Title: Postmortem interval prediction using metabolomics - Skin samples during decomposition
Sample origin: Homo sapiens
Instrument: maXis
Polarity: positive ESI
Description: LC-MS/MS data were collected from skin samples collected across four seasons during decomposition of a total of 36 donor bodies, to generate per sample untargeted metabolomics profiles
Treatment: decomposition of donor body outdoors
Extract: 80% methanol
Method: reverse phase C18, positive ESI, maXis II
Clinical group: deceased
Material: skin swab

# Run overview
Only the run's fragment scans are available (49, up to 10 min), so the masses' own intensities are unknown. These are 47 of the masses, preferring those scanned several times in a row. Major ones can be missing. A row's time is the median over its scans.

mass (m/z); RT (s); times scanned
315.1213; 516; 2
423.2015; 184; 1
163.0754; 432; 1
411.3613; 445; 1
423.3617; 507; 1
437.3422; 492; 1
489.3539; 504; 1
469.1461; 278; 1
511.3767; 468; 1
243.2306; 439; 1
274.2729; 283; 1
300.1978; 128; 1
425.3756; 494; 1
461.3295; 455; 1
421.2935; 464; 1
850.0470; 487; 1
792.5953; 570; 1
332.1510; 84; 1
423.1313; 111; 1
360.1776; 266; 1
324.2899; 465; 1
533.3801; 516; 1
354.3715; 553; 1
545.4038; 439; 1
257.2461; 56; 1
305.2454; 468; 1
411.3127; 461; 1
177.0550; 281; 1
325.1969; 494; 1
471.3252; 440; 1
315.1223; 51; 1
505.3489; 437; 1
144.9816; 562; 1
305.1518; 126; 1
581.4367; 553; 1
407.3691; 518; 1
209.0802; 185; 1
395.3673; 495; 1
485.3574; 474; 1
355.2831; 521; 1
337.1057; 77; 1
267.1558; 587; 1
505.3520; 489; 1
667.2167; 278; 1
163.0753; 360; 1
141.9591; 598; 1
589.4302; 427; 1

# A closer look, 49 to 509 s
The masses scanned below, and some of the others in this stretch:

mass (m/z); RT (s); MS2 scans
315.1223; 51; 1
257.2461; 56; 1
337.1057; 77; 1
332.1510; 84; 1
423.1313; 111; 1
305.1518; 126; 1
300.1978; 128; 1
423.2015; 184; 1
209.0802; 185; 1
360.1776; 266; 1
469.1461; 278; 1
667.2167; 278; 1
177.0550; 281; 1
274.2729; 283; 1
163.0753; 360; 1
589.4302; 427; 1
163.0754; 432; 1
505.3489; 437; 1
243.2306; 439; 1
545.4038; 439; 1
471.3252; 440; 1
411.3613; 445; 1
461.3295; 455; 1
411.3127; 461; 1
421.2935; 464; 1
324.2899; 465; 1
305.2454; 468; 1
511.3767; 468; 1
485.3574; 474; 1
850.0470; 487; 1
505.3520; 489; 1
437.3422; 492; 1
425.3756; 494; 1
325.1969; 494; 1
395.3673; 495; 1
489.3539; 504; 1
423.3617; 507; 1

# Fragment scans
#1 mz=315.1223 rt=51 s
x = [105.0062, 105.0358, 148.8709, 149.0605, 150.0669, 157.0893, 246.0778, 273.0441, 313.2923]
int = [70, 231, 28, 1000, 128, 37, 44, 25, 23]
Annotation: Likely Diethylene glycol dibenzoate, O=C(OCCOCCOC(=O)c1ccccc1)c1ccccc1 (C18H18O5, [M+H]+). A better scan would help confirm this.
Candidates for C18H18O5 [M+H]+, with the chance of each:
- Diethylene glycol dibenzoate, O=C(OCCOCCOC(=O)c1ccccc1)c1ccccc1: 87%
- other: 13%
Peak formulas, by exact mass:
- 149.0605 C9H9O2+ (*CCOC(=O)c1ccccc1)

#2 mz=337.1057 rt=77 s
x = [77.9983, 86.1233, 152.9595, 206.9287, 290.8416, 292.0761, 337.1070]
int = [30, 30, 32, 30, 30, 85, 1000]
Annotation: Best ion formula, uncertain: C18H18NaO5+. Another ion of the same compound would help confirm this.

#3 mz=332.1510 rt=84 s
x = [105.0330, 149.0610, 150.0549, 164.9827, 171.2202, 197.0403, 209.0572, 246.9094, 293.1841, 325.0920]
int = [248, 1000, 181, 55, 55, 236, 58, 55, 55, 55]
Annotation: Likely Diethylene glycol dibenzoate, O=C(OCCOCCOC(=O)c1ccccc1)c1ccccc1 (C18H18O5, [M+NH4]+).
Candidates for C18H18O5 [M+NH4]+, with the chance of each:
- Diethylene glycol dibenzoate, O=C(OCCOCCOC(=O)c1ccccc1)c1ccccc1: 81%
- other: 19%
Peak formulas, by exact mass:
- 150.0549 C8H8NO2+
- 149.0610 C9H9O2+ (*CCOC(=O)c1ccccc1)
- 105.0330 C7H5O+ benzoyl

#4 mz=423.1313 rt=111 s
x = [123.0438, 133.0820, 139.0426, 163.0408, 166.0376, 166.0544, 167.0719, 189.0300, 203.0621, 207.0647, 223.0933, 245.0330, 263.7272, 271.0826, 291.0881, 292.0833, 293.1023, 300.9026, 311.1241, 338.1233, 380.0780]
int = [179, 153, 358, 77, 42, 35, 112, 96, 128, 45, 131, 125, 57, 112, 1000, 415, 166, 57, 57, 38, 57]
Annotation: Tentatively Oc1ccc(C2Oc3cc(OC4OCC(O)C(O)C4O)cc(O)c3CC2O)cc1O or a related isomer (C20H22O10, [M+H]+).
Candidates for C20H22O10 [M+H]+, with the chance of each:
- Oc1ccc(C2Oc3cc(OC4OCC(O)C(O)C4O)cc(O)c3CC2O)cc1O: 16%
- OCC1OC(Oc2cc(O)c3c(c2)OC(c2ccc(O)c(O)c2)C(O)C3)C(O)C1O: 7%
- other: 77%
Peak formulas, by exact mass:
- 293.1023 C15H17O6+
- 291.0881 C15H15O6+
- 271.0826 C12H15O7+
- 207.0647 C11H11O4+
- 167.0719 C9H11O3+
- 163.0408 C9H7O3+
- 123.0438 C7H7O2+

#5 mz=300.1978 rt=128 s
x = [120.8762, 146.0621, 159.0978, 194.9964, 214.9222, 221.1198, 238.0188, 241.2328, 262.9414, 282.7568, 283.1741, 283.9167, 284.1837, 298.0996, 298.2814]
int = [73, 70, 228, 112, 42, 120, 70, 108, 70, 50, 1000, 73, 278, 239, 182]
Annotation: Best ion formula, uncertain: C12H30NO7+. A better scan would help confirm this.

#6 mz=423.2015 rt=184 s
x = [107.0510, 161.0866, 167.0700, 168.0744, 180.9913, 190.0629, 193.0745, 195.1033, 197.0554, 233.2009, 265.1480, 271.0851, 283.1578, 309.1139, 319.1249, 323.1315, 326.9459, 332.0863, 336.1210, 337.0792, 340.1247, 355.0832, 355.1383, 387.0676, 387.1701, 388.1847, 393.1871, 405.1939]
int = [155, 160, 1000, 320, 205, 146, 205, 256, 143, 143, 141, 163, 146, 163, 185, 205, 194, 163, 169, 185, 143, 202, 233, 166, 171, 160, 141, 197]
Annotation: Best ion formula, uncertain: C22H31O8+. A better scan would help confirm this. Much of the strong signal is not assigned to this ion.

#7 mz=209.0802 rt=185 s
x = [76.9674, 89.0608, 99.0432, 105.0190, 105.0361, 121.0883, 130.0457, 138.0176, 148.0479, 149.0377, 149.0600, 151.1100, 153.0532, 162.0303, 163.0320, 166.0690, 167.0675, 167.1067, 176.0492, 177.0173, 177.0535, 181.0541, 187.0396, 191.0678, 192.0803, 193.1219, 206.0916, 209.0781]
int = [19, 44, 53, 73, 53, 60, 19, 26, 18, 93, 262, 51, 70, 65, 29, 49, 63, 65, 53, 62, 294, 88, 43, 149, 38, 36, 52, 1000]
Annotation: Mass differences fit CH4O to 177.0535, C2H4O2 to 149.0600. Small ions: 89.0608 C4H9O2+.

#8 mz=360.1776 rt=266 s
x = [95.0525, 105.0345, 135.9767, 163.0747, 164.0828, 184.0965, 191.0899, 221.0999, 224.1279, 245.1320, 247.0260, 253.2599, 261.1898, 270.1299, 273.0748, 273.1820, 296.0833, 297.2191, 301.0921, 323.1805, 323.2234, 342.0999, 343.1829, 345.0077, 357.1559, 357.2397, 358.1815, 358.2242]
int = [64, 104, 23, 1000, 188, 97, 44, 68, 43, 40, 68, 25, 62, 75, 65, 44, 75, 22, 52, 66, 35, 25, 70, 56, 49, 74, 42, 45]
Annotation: Best ion formula, uncertain: C20H26NO5+.
Peak formulas, by exact mass:
- 273.1820 C18H25O2+ (loss of C2HNO3)
- 273.0748 C15H13O5+ (loss of C5H13N)
- 270.1299 C20H16N+
- 245.1320 C19H17+
- 224.1279 C12H18NO3+
- 191.0899 C8H15O5+
- 184.0965 C9H14NO3+
- 163.0747 C10H11O2+
- 105.0345 C7H5O+

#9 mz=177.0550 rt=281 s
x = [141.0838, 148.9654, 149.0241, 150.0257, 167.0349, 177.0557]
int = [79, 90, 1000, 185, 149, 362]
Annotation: Composition C10H9O3+; not identified further. A better scan would help confirm this.
Candidates for C10H10O4 [M+H-H2O]+, with the chance of each:
- Monoethyl phthalate, CCOC(=O)c1ccccc1C(=O)O: 32%
- other: 68%
Peak formulas, by exact mass:
- 177.0557 C10H9O3+ (precursor)
- 149.0241 C8H5O3+ (loss of C2H4)

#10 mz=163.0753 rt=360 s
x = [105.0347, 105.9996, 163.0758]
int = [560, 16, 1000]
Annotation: Likely formula C10H10O2 ([M+H]+, ion C10H11O2+).
Candidates for C10H10O2 [M+H]+, with the chance of each:
- Allyl benzoate, C=CCOC(=O)c1ccccc1: 34%
- Benzoylacetone, CC(=O)CC(=O)c1ccccc1: 10%
- 1-(7-methoxycyclohepta-1,3,4,6-tetraen-1-yl)ethanone, COC1=CC=C=CC=C1C(C)=O: 10%
- other: 46%
Peak formulas, by exact mass:
- 163.0758 C10H11O2+ (precursor)
- 105.0347 C7H5O+ (loss of C3H6O)

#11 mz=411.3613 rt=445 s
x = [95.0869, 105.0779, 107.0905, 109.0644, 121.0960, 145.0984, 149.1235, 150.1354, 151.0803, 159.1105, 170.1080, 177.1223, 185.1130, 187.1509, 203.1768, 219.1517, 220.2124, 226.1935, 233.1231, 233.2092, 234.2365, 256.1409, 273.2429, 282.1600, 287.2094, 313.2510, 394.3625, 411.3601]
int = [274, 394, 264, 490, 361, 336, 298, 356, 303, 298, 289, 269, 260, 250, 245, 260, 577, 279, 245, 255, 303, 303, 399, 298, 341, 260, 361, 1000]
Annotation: Best ion formula, uncertain: C29H47O+. Another ion of the same compound would help confirm this. Much of the strong signal is not assigned to this ion.

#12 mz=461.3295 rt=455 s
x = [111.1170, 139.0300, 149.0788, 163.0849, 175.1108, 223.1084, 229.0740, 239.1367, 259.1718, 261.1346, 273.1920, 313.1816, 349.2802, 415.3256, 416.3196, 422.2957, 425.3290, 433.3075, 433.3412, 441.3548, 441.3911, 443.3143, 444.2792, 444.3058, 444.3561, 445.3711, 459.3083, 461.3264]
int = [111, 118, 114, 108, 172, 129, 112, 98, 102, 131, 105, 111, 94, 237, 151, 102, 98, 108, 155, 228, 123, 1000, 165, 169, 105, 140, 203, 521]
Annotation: Best ion formula, uncertain: C28H45O5+. A better scan would help confirm this.

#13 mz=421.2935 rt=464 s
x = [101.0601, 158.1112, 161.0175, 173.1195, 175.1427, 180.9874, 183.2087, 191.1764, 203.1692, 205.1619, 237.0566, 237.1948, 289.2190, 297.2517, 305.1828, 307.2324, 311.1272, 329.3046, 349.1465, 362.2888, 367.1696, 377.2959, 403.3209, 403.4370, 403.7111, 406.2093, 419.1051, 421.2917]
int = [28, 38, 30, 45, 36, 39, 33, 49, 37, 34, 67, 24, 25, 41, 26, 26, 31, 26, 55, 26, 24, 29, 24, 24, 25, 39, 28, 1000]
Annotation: Best ion formula, uncertain: C23H42NaO5+. Another ion of the same compound would help confirm this.

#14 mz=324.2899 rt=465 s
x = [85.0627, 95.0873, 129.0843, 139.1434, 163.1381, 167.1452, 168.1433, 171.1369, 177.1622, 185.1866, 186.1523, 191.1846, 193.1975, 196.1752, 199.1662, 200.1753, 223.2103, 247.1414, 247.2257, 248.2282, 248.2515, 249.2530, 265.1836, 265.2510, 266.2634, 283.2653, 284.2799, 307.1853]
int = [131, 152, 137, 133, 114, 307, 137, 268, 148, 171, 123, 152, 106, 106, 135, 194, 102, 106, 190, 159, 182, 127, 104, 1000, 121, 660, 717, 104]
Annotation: Best ion formula, uncertain: C20H38NO2+. Much of the strong signal is not assigned to this ion.

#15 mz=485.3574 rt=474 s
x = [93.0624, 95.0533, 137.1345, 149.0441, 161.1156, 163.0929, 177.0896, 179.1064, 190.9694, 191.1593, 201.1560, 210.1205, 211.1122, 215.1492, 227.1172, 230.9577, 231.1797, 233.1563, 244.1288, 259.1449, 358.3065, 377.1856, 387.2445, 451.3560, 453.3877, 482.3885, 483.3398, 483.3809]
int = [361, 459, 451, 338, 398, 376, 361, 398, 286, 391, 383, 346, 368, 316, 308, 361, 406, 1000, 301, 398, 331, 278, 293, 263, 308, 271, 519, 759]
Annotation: Best ion formula, uncertain: C29H50NaO4+. Another ion of the same compound would help confirm this. Much of the strong signal is not assigned to this ion.

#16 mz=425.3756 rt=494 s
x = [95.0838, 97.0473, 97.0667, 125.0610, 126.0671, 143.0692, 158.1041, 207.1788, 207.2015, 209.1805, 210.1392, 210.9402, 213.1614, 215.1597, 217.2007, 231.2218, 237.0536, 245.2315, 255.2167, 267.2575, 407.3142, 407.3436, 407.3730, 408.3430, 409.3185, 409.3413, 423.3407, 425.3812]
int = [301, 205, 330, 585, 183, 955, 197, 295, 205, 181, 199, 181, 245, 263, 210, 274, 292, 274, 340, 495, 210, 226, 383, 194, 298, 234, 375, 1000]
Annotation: Composition C30H49O+; not identified further. A better scan would help confirm this. Much of the strong signal is not assigned to this ion.

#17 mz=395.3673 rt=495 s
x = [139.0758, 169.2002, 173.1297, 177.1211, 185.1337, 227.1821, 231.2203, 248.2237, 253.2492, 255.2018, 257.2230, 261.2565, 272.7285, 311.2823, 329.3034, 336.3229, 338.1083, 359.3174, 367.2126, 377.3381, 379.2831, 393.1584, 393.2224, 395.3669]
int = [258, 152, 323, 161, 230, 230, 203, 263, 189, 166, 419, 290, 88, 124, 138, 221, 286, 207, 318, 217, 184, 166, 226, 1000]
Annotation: Best ion formula, uncertain: C29H47+. A better scan would help confirm this. Much of the strong signal is not assigned to this ion.

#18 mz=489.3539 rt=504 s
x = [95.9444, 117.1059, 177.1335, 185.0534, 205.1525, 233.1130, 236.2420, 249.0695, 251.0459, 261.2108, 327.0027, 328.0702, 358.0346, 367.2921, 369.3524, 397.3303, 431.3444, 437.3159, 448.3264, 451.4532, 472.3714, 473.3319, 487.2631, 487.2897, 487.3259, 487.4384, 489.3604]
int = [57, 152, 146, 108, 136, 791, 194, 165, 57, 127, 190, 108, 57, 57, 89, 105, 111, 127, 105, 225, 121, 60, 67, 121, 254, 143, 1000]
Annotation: Composition C28H50NaO5+; not identified further. A better scan would help confirm this. Much of the strong signal is not assigned to this ion.

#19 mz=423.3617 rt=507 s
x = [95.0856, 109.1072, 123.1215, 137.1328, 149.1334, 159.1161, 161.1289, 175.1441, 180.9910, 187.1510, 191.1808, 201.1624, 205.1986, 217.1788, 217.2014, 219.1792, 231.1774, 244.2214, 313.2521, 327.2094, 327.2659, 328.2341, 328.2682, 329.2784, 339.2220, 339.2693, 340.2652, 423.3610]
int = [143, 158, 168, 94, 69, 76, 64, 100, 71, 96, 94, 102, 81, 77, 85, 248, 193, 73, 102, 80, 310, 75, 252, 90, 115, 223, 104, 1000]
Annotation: Best ion formula, uncertain: C30H47O+.

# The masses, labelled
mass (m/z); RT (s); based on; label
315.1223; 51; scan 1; likely Diethylene glycol dibenzoate, C18H18O5 [M+H]+, usually a lab contaminant
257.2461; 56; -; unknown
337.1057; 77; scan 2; tentatively C18H18NaO5+
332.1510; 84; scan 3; likely Diethylene glycol dibenzoate, C18H18O5 [M+NH4]+, usually a lab contaminant
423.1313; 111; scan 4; tentatively Oc1ccc(C2Oc3cc(OC4OCC(O)C(O)C4O)cc(O)c3CC2O)cc1O or an isomer, C20H22O10 [M+H]+
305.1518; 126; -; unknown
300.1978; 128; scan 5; tentatively C12H30NO7+
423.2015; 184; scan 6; tentatively C22H31O8+ (the spectrum may be mixed)
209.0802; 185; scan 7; unknown
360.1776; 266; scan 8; tentatively C20H26NO5+
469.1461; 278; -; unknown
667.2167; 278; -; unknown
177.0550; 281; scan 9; probably C10H9O3+
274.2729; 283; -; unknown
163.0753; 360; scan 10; probably C10H10O2 [M+H]+
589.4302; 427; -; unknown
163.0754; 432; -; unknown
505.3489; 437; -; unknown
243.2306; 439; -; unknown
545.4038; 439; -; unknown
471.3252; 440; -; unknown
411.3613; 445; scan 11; tentatively C29H47O+ (the spectrum may be mixed)
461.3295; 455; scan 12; tentatively C28H45O5+
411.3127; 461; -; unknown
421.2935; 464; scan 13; tentatively C23H42NaO5+
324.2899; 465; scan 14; tentatively C20H38NO2+ (the spectrum may be mixed)
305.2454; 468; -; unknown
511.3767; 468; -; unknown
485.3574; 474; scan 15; tentatively C29H50NaO4+ (the spectrum may be mixed)
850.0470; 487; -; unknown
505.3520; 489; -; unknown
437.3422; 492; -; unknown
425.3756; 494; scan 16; probably C30H49O+ (the spectrum may be mixed)
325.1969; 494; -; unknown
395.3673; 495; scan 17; tentatively C29H47+ (the spectrum may be mixed)
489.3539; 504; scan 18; probably C28H50NaO5+ (the spectrum may be mixed)
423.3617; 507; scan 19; tentatively C30H47O+